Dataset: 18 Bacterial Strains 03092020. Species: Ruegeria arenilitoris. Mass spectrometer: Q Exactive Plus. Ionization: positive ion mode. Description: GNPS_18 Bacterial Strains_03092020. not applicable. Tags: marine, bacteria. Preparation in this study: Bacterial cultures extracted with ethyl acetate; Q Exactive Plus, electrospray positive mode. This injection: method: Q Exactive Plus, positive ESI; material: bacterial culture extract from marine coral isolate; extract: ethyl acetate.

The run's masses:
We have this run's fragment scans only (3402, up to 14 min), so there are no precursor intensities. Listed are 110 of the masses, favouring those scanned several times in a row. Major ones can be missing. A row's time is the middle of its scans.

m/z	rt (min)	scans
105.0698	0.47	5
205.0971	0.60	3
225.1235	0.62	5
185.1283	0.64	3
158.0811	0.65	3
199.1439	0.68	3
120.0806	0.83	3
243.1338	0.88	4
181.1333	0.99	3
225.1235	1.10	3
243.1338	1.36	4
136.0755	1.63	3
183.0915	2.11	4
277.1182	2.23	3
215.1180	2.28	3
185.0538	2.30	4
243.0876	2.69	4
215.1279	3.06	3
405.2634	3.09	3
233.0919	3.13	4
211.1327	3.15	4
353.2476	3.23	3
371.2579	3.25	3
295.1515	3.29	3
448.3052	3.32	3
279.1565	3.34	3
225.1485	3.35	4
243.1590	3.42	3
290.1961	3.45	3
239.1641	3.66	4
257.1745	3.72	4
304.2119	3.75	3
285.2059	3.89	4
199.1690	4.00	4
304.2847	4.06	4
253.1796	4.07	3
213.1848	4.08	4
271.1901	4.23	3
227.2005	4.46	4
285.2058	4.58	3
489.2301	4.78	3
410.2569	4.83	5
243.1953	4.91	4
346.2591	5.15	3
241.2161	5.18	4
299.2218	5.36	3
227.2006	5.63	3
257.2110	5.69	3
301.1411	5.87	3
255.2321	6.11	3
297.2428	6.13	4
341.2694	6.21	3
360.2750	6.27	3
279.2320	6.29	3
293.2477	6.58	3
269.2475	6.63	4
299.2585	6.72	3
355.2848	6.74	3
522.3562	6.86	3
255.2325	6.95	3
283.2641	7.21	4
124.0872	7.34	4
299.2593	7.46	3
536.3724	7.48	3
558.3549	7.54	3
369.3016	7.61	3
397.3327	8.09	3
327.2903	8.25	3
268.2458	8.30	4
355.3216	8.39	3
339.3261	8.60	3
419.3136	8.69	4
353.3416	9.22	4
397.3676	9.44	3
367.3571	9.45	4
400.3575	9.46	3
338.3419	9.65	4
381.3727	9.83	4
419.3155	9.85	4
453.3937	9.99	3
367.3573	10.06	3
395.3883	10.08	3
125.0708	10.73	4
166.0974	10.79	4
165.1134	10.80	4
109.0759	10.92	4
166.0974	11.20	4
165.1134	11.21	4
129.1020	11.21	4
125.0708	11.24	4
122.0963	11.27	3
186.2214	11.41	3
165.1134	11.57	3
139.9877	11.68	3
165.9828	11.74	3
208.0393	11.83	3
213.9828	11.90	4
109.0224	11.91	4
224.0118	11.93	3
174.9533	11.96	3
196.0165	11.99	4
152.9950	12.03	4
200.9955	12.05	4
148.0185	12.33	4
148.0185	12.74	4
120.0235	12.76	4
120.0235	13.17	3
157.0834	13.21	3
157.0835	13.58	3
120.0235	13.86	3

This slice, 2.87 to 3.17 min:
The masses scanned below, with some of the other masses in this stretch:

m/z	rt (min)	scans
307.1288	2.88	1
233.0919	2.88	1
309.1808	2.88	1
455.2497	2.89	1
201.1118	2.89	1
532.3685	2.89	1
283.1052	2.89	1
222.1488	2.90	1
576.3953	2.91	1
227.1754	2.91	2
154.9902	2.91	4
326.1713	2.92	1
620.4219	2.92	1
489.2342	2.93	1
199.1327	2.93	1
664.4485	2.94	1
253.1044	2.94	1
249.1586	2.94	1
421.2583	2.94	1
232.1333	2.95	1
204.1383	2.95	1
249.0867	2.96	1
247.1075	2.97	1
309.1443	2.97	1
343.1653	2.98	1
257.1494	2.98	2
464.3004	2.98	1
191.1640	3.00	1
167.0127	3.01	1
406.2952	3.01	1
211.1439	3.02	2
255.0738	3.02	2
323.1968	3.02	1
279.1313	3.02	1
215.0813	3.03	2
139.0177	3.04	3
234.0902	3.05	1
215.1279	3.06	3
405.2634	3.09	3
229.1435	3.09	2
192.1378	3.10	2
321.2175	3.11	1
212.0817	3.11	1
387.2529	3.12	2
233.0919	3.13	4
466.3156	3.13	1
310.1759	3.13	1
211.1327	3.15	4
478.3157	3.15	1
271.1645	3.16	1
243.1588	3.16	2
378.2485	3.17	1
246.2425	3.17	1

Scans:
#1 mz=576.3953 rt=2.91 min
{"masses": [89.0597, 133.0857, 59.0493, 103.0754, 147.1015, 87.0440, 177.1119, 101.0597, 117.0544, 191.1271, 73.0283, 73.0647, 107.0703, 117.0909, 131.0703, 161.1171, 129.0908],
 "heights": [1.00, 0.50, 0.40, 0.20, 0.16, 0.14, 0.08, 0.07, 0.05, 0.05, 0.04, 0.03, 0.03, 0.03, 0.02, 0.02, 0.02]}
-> C26H58NO12+; most likely C26H54O12 as [M+NH4]+. No structure assigned. Estimated probability 0.98. Likely class: Organooxygen compounds.
Annotated peaks:
- 59.0493 C3H7O+
- 73.0283 C3H5O2+
- 87.0440 C4H7O2+
- 89.0597 C4H9O2+
- 101.0597 C5H9O2+
- 103.0754 C5H11O2+
- 117.0544 C5H9O3+
- 133.0857 C6H13O3+
- 147.1015 C7H15O3+
- 177.1119 C8H17O4+
- 191.1271 C9H19O4+
Structure candidates for C26H54O12 [M+NH4]+, most likely first:
- COCCOCCOCCOCCOCCOCCOCCOCCOCCOCCOCCOC(C)C (0.21)
- CCCOCCOCCOCCOCCOCCOCCOCCOCCOCCOCCOCCOC (0.09)
- CCCOCCOCCOCCOCC(COCCOCCOCCOC)OCCOCCOCCOC (0.04)
- none of these (0.66)

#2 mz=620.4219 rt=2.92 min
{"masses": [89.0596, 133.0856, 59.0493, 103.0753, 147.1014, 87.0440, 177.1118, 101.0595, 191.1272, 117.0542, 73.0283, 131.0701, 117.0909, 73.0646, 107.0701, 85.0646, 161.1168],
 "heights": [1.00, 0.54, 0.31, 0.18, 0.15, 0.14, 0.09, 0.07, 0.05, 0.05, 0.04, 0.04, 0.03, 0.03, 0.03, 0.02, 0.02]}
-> C28H62NO13+; most likely C28H58O13 as [M+NH4]+. No structure assigned. Estimated probability 0.96. Likely class: Organooxygen compounds.
Annotated peaks:
- 59.0493 C3H7O+
- 73.0283 C3H5O2+
- 87.0440 C4H7O2+
- 89.0596 C4H9O2+
- 101.0595 C5H9O2+
- 103.0753 C5H11O2+
- 117.0542 C5H9O3+
- 133.0856 C6H13O3+
- 147.1014 C7H15O3+
- 177.1118 C8H17O4+
- 191.1272 C9H19O4+

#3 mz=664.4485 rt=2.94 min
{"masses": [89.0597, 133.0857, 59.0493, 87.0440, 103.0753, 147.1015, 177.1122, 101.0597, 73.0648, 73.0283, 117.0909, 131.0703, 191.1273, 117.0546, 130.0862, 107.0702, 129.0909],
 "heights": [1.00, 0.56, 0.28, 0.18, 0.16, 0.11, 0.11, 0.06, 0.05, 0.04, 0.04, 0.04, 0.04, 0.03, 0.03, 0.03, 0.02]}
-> C30H66NO14+; most likely C30H62O14 as [M+NH4]+. No structure assigned. Estimated probability 0.97. Likely class: Organooxygen compounds.
Annotated peaks:
- 59.0493 C3H7O+
- 73.0283 C3H5O2+
- 73.0648 C4H9O+
- 87.0440 C4H7O2+
- 89.0597 C4H9O2+
- 101.0597 C5H9O2+
- 103.0753 C5H11O2+
- 117.0909 C6H13O2+
- 131.0703 C6H11O3+
- 133.0857 C6H13O3+
- 147.1015 C7H15O3+
- 177.1122 C8H17O4+

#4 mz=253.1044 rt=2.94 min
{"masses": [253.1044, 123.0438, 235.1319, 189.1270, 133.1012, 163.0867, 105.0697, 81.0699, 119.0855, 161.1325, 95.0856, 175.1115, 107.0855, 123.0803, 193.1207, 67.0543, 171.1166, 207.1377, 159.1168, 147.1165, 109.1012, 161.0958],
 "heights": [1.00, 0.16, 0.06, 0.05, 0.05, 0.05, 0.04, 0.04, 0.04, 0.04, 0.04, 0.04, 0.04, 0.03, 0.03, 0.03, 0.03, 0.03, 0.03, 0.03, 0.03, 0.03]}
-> C11H18NaO5+; most likely C11H18O5 as [M+Na]+. No structure assigned. This ion alone may not settle the call. Estimated probability 0.91.
Annotated peaks:
- 67.0543 C5H7+ (loss of C6H11NaO5)
- 81.0699 C6H9+ (loss of C5H9NaO5)
- 95.0856 C7H11+ (loss of C4H7NaO5)
- 105.0697 C8H9+
- 107.0855 C8H11+ (loss of C3H7NaO5)
- 109.1012 C8H13+ (loss of C3H5NaO5)
- 119.0855 C9H11+
- 123.0438 C7H7O2+
- 123.0803 C8H11O+ (loss of C3H7NaO4)
- 133.1012 C10H13+
- 161.0958 C11H13O+
- 253.1044 C11H18NaO5+ precursor

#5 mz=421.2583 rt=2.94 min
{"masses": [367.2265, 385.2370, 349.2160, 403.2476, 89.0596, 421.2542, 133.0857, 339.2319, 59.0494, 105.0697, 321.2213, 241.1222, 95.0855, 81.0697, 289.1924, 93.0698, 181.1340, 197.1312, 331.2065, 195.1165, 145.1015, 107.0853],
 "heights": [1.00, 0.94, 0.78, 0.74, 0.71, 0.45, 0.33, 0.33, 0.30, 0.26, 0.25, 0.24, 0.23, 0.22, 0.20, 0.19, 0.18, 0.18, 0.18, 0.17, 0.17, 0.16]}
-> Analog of Dehydrocholic acid (CC(CCC(=O)O)C1CCC2C3C(=O)CC4CC(=O)CCC4(C)C3CC(=O)C12C); mass difference +18.0106, +H2O. That gives C24H37O6+. The scaffold is a hypothesis.
Annotated peaks:
- 81.0697 C6H9+
- 93.0698 C7H9+
- 95.0855 C7H11+
- 105.0697 C8H9+
- 107.0853 C8H11+
- 145.1015 C11H13+
- 195.1165 C15H15+
- 321.2213 C23H29O+
- 331.2065 C24H27O+
- 339.2319 C23H31O2+
- 349.2160 C24H29O2+
- 367.2265 C24H31O3+ (loss of 3 H2O)
- 385.2370 C24H33O4+ (loss of 2 H2O)
- 403.2476 C24H35O5+ (loss of H2O)
- 421.2542 C24H37O6+ precursor

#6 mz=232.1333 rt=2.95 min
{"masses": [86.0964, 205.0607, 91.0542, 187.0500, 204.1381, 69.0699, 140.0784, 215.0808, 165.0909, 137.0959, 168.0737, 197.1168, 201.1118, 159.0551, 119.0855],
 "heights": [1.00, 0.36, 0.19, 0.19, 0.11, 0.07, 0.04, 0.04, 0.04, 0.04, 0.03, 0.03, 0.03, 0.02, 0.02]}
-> The ion is C14H18NO2+. Estimated probability 0.96.
Annotated peaks:
- 69.0699 C5H9+ (loss of C9H9NO2)
- 86.0964 C5H12N+ (loss of C9H6O2)
- 91.0542 C7H7+ (loss of C7H11NO2)
- 165.0909 C10H13O2+ (loss of C4H5N)
- 204.1381 C13H18NO+ (loss of CO)

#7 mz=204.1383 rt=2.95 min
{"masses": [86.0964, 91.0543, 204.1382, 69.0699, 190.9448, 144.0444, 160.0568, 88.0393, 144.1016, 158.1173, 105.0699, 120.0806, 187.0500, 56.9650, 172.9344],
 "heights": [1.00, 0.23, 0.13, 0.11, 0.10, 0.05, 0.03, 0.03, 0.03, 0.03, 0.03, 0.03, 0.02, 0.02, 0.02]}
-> The ion is C13H18NO+. Estimated probability 0.99. Likely class: Benzene and substituted derivatives.
Annotated peaks:
- 69.0699 C5H9+ (loss of C8H9NO)
- 86.0964 C5H12N+ (loss of C8H6O)
- 91.0543 C7H7+ (loss of C6H11NO)
- 204.1382 C13H18NO+ precursor

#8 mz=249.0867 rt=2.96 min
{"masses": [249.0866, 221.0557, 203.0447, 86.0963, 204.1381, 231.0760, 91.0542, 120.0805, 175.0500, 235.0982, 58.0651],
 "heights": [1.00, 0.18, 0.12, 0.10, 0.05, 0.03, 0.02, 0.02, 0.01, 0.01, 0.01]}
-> C12H13N2O4+; most likely C12H12N2O4 as [M+H]+. No structure assigned. Estimated probability 0.94.
Annotated peaks:
- 91.0542 C7H7+ (loss of C5H6N2O4)
- 120.0805 C8H10N+ (loss of C4H3NO4)
- 175.0500 C9H7N2O2+ (loss of C3H6O2)
- 203.0447 C10H7N2O3+ (loss of C2H6O)
- 221.0557 C10H9N2O4+ (loss of C2H4)
- 231.0760 C12H11N2O3+ (loss of H2O)
- 249.0866 C12H13N2O4+ precursor
Structure candidates for C12H12N2O4 [M+H]+, most likely first:
- Hydroxynalidixic acid, CCn1cc(C(=O)O)c(=O)c2ccc(CO)nc21 (0.10)
- CCn1cc(C(=O)O)c(=O)c2cc(O)c(C)nc21 (0.04)
- none of these (0.86)

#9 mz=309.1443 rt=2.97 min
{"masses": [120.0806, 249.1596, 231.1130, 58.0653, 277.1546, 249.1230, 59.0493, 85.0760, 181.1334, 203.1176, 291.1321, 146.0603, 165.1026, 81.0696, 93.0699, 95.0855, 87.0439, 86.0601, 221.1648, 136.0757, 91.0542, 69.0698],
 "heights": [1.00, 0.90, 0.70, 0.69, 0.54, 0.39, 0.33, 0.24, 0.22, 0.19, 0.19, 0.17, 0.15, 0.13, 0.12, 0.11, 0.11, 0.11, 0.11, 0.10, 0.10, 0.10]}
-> The ion is C15H21N2O5+. Estimated probability 0.98. Likely class: Carboxylic acids and derivatives.
Annotated peaks:
- 58.0653 C3H8N+
- 59.0493 C3H7O+
- 69.0698 C5H9+
- 81.0696 C6H9+
- 85.0760 C4H9N2+
- 86.0601 C4H8NO+
- 87.0439 C4H7O2+
- 91.0542 C7H7+
- 93.0699 C7H9+
- 95.0855 C7H11+
- 120.0806 C8H10N+ (loss of C7H11NO5)
- 136.0757 C8H10NO+ (loss of C7H11NO4)
- 146.0603 C9H8NO+ (loss of C6H13NO4)
- 165.1026 C9H13N2O+ (loss of C6H8O4)
- 181.1334 C10H17N2O+ (loss of C5H4O4)
- 203.1176 C12H15N2O+ (loss of C3H6O4)
- 221.1648 C13H21N2O+ (loss of C2O4)
- 231.1130 C13H15N2O2+ (loss of C2H6O3)
- 249.1230 C13H17N2O3+ (loss of C2H4O2)

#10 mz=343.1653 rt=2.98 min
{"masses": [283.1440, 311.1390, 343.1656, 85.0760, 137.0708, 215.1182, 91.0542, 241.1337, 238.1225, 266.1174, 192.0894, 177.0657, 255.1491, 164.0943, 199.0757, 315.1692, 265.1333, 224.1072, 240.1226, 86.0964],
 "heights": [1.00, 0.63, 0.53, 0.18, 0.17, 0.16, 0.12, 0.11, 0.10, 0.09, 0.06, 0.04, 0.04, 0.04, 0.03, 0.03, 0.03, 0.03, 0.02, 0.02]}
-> C19H23N2O4+; most likely C19H22N2O4 as [M+H]+. No structure assigned. Estimated probability 0.93.
Annotated peaks:
- 85.0760 C4H9N2+
- 91.0542 C7H7+
- 137.0708 C7H9N2O+
- 177.0657 C9H9N2O2+ (loss of C10H14O2)
- 215.1182 C13H15N2O+ (loss of C6H8O3)
- 238.1225 C16H16NO+ (loss of C3H7NO3)
- 241.1337 C15H17N2O+ (loss of C4H6O3)
- 255.1491 C16H19N2O+ (loss of C3H4O3)
- 266.1174 C17H16NO2+ (loss of C2H7NO2)
- 283.1440 C17H19N2O2+ (loss of C2H4O2)
- 311.1390 C18H19N2O3+ (loss of CH4O)
- 343.1656 C19H23N2O4+ precursor

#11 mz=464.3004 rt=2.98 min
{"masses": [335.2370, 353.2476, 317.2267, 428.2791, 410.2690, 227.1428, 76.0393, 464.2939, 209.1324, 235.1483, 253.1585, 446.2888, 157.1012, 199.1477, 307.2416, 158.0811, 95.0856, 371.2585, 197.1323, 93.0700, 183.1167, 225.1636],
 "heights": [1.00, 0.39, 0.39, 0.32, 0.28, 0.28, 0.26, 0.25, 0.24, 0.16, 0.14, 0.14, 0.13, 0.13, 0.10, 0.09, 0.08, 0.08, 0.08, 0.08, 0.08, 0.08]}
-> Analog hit: glycocholic acid | CC(CCC(O)=NCC(=O)O)C1CCC2C3C(O)CC4CC(O)CCC4(C)C3CC(O)C12C | [M+H]+ | delta -2.0157 | -H2. That gives C26H41NO6 ([M+H]+). Reads as two fewer hydrogens (one more ring or double bond). The scaffold is a hypothesis.
Annotated peaks:
- 76.0393 C2H6NO2+
- 157.1012 C12H13+
- 158.0811 C7H12NO3+
- 183.1167 C14H15+
- 197.1323 C15H17+
- 199.1477 C15H19+
- 209.1324 C16H17+
- 225.1636 C17H21+
- 227.1428 C16H19O+
- 235.1483 C18H19+
- 253.1585 C18H21O+
- 307.2416 C23H31+
- 317.2267 C24H29+
- 335.2370 C24H31O+
- 353.2476 C24H33O2+
- 410.2690 C26H36NO3+ (loss of 3 H2O)
- 428.2791 C26H38NO4+ (loss of 2 H2O)
- 446.2888 C26H40NO5+ (loss of H2O)

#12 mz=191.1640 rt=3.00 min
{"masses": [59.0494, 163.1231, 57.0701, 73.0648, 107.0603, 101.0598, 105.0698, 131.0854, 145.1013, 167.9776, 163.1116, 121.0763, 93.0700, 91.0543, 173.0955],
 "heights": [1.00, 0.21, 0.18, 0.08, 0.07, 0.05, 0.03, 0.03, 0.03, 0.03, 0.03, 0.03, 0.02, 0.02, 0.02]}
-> C10H23O3+; most likely C10H22O3 as [M+H]+. No structure assigned. Estimated probability 0.92. Likely class: Organooxygen compounds.
Annotated peaks:
- 57.0701 C4H9+ (loss of C6H14O3)
- 59.0494 C3H7O+ (loss of C7H16O2)
- 73.0648 C4H9O+ (loss of C6H14O2)
- 101.0598 C5H9O2+
Structure candidates for C10H22O3 [M+H]+, most likely first:
- 1-(1-butoxypropan-2-yloxy)propan-2-ol, CCCCOCC(C)OCC(C)O (0.24)
- 2-(2-butoxypropoxy)propan-1-ol, CCCCOC(C)COC(C)CO (0.05)
- 3-(3-butoxypropoxy)propan-1-ol, CCCCOCCCOCCCO (in silico) (0.03)
- none of these (0.68)

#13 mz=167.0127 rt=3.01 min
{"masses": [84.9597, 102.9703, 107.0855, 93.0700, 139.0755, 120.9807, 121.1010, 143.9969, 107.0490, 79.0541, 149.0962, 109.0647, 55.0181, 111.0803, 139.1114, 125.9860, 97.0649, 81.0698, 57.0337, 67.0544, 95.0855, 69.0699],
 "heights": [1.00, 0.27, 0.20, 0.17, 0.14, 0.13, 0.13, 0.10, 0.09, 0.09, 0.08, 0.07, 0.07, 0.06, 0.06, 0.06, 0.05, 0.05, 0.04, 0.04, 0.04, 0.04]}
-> Probably not a sample metabolite as such: calcium adduct ion, CaC5H7N2O2+. Estimated probability 0.54.

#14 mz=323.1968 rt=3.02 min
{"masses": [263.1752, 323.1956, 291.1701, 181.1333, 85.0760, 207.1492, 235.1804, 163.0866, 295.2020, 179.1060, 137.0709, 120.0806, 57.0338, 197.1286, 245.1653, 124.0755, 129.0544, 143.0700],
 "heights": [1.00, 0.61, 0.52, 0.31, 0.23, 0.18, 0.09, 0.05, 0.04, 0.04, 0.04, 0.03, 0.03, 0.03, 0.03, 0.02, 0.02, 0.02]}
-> Ion formula probably C17H27N2O4+. Estimated probability 0.53.
Annotated peaks:
- 85.0760 C4H9N2+
- 163.0866 C9H11N2O+ (loss of C8H16O3)
- 179.1060 C11H15O2+ (loss of C6H12N2O2)
- 181.1333 C10H17N2O+ (loss of C7H10O3)
- 207.1492 C12H19N2O+ (loss of C5H8O3)
- 235.1804 C14H23N2O+ (loss of C3H4O3)
- 263.1752 C15H23N2O2+ (loss of C2H4O2)
- 291.1701 C16H23N2O3+ (loss of CH4O)
- 295.2020 C16H27N2O3+ (loss of CO)
- 323.1956 C17H27N2O4+ precursor

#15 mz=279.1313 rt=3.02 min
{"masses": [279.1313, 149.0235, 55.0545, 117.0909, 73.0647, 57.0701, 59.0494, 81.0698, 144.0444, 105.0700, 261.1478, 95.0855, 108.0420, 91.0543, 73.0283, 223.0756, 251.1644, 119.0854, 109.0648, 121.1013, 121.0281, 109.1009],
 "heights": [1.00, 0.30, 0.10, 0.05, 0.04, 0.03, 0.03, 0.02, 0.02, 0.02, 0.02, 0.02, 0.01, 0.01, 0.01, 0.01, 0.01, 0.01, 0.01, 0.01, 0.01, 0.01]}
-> The ion is C12H20N2NaO4+. This ion alone may not settle the call. Estimated probability 0.90.
Annotated peaks:
- 55.0545 C4H7+
- 57.0701 C4H9+
- 59.0494 C3H7O+
- 73.0647 C4H9O+
- 81.0698 C6H9+ (loss of C6H11N2NaO4)
- 91.0543 C7H7+ (loss of C5H13N2NaO4)
- 95.0855 C7H11+ (loss of C5H9N2NaO4)
- 105.0700 C8H9+ (loss of C4H11N2NaO4)
- 108.0420 C4H7NNaO+ (loss of C8H13NO3)
- 117.0909 C6H13O2+ (loss of C6H7N2NaO2)
- 144.0444 C9H6NO+
- 149.0235 C8H5O3+
- 279.1313 C12H20N2NaO4+ precursor

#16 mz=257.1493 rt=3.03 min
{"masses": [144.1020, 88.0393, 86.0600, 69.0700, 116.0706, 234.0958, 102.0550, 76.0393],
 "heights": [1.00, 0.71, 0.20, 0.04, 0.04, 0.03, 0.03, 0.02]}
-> Ion formula probably C12H21N2O4+. Estimated probability 0.51.
Annotated peaks:
- 86.0600 C4H8NO+ (loss of C8H13NO3)
- 88.0393 C3H6NO2+ (loss of C9H15NO2)
- 144.1020 C7H14NO2+ (loss of C5H7NO2)

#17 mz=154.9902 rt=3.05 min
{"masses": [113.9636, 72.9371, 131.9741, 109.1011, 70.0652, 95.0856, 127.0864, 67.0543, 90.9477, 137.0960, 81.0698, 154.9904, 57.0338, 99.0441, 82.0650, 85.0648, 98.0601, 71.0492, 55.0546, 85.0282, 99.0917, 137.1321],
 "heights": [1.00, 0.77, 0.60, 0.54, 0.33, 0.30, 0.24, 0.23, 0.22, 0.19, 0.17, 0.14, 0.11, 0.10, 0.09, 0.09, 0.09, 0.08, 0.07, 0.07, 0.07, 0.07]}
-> Likely inorganic or metal-containing ion. Estimated probability 0.80.

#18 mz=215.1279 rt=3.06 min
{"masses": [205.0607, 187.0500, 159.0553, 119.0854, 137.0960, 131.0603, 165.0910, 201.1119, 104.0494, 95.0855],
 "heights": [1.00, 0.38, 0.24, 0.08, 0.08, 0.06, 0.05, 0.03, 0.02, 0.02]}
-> The ion is C11H19O4+. This scan alone may not settle the call. Much of the strong signal is not assigned to this ion.

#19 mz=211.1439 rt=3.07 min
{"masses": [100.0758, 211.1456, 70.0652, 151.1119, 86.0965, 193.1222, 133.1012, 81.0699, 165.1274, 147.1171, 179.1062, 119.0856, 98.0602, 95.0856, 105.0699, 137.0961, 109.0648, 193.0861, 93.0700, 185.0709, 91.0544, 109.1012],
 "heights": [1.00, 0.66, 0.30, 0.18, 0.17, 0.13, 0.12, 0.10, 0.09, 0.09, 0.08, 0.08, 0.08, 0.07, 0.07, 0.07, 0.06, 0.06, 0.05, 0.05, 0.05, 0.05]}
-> [M+H]+ of C11H18N2O2; a weak lead is Cyclo(proline-leucine), CC(C)CC1NC(=O)C2CCCN2C1=O or something close to it. Estimated probability 0.60.
Annotated peaks:
- 70.0652 C4H8N+ (loss of C7H11NO2)
- 81.0699 C6H9+ (loss of C5H10N2O2)
- 86.0965 C5H12N+ (loss of C6H7NO2)
- 91.0544 C7H7+ (loss of C4H12N2O2)
- 93.0700 C7H9+ (loss of C4H10N2O2)
- 95.0856 C7H11+ (loss of C4H8N2O2)
- 98.0602 C5H8NO+ (loss of C6H11NO)
- 100.0758 C5H10NO+ (loss of C6H9NO)
- 105.0699 C8H9+ (loss of C3H10N2O2)
- 109.0648 C7H9O+ (loss of C4H10N2O)
- 109.1012 C8H13+ (loss of C3H6N2O2)
- 119.0856 C9H11+ (loss of C2H8N2O2)
- 133.1012 C10H13+ (loss of CH6N2O2)
- 137.0961 C9H13O+ (loss of C2H6N2O)
- 151.1119 C10H15O+ (loss of CH4N2O)
- 211.1456 C11H19N2O2+ precursor
Structure candidates for C11H18N2O2 [M+H]+, most likely first:
- Cyclo(proline-leucine), CC(C)CC1NC(=O)C2CCCN2C1=O (0.18)
- none of these (0.82)

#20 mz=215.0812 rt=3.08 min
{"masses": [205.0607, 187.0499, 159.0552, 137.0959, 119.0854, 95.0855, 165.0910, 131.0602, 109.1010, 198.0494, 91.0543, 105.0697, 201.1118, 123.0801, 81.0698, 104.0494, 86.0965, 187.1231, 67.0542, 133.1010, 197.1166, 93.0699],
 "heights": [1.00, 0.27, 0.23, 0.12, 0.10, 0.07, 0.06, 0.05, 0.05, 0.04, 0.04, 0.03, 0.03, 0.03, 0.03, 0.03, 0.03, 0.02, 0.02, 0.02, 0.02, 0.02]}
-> C12H12N2O3, seen as [M+H-H2O]+; assigned to nalidixic acid, CCn1cc(C(=O)O)c(=O)c2ccc(C)nc21. Much of the strong signal is not assigned to this ion.

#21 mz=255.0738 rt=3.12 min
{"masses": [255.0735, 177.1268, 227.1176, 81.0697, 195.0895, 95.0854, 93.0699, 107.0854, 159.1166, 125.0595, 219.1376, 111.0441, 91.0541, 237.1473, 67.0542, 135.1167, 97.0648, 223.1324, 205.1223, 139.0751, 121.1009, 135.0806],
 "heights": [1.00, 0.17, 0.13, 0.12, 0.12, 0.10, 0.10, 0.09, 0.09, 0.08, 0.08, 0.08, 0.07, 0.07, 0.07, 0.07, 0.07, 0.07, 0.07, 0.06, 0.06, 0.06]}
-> The ion is C12H12N2NaO3+. This ion alone may not settle the call. Estimated probability 0.94.
Annotated peaks:
- 67.0542 C5H7+ (loss of C7H5N2NaO3)
- 81.0697 C6H9+ (loss of C6H3N2NaO3)
- 91.0541 C7H7+ (loss of C5H5N2NaO3)
- 93.0699 C7H9+ (loss of C5H3N2NaO3)
- 97.0648 C6H9O+ (loss of C6H3N2NaO2)
- 107.0854 C8H11+ (loss of C4HN2NaO3)
- 111.0441 C6H7O2+ (loss of C6H5N2NaO)
- 125.0595 C7H9O2+ (loss of C5H3N2NaO)
- 135.0806 C9H11O+ (loss of C3HN2NaO2)
- 139.0751 C8H11O2+ (loss of C4HN2NaO)
- 255.0735 C12H12N2NaO3+ precursor

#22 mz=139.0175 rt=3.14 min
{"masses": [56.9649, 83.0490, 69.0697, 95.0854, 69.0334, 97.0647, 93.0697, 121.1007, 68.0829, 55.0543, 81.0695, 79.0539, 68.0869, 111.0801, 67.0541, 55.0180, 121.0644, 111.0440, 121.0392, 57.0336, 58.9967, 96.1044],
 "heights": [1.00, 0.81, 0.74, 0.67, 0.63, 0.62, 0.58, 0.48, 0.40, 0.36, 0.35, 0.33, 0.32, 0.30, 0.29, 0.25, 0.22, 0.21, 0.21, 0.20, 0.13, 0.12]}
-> Low-mass fragments fit 57.0336 C3H5O+, 55.0543 C4H7+. No confident formula. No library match.

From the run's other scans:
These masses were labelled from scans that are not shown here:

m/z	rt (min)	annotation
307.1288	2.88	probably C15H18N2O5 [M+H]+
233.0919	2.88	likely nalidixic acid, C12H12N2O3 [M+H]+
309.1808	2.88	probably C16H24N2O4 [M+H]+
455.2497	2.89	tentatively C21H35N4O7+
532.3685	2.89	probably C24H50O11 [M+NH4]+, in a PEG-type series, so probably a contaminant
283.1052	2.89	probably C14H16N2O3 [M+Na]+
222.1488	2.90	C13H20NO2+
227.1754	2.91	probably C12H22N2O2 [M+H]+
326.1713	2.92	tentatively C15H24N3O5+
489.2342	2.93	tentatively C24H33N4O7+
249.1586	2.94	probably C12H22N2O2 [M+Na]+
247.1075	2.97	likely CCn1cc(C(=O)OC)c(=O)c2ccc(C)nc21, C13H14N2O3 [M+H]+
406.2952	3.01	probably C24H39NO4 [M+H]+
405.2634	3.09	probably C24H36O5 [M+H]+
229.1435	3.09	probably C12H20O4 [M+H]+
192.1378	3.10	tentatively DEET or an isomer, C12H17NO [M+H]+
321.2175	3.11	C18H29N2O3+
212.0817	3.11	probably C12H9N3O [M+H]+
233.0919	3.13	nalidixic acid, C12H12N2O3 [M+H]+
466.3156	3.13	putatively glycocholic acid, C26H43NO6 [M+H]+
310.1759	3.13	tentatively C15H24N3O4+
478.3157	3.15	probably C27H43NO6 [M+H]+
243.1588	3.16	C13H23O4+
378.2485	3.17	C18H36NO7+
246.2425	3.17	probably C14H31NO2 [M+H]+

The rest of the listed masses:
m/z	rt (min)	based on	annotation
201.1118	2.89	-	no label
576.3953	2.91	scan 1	probably C26H54O12 [M+NH4]+, in a PEG-type series, so probably a contaminant
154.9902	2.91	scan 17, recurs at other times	probably an inorganic or metal-containing ion (perhaps background, or a peak's tail)
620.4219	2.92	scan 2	probably C28H58O13 [M+NH4]+, in a PEG-type series, so probably a contaminant
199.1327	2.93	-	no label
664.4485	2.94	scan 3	probably C30H62O14 [M+NH4]+, in a PEG-type series, so probably a contaminant
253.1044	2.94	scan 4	probably C11H18O5 [M+Na]+
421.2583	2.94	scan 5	C24H37O6+
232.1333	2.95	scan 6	C14H18NO2+
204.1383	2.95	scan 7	C13H18NO+
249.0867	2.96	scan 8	probably C12H12N2O4 [M+H]+
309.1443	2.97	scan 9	C15H21N2O5+
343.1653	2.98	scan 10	probably C19H22N2O4 [M+H]+
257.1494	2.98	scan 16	tentatively C12H21N2O4+
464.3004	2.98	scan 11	probably C26H41NO6 [M+H]+
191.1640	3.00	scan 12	probably C10H22O3 [M+H]+
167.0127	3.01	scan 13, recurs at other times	probably a calcium adduct ion (perhaps background, or a peak's tail)
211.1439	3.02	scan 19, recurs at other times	tentatively Cyclo(proline-leucine) or an isomer, C11H18N2O2 [M+H]+ (perhaps background, or a peak's tail)
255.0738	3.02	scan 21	probably C12H12N2NaO3+
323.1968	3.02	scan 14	tentatively C17H27N2O4+
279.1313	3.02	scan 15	probably C12H20N2NaO4+
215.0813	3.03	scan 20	likely nalidixic acid, C12H12N2O3 [M+H-H2O]+ (the spectrum may be mixed)
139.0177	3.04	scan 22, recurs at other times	no label (perhaps background, or a peak's tail)
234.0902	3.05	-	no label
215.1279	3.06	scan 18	probably C11H19O4+ (the spectrum may be mixed)
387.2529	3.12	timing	probably [M+H-H2O]+ of the molecule that gives 405.2634 (C24H36O5)
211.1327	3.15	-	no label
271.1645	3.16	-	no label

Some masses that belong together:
- At 3.09 min, 2 masses probably come from one molecule, C24H36O5: 405.2634 [M+H]+ and 387.2529 [M+H-H2O]+.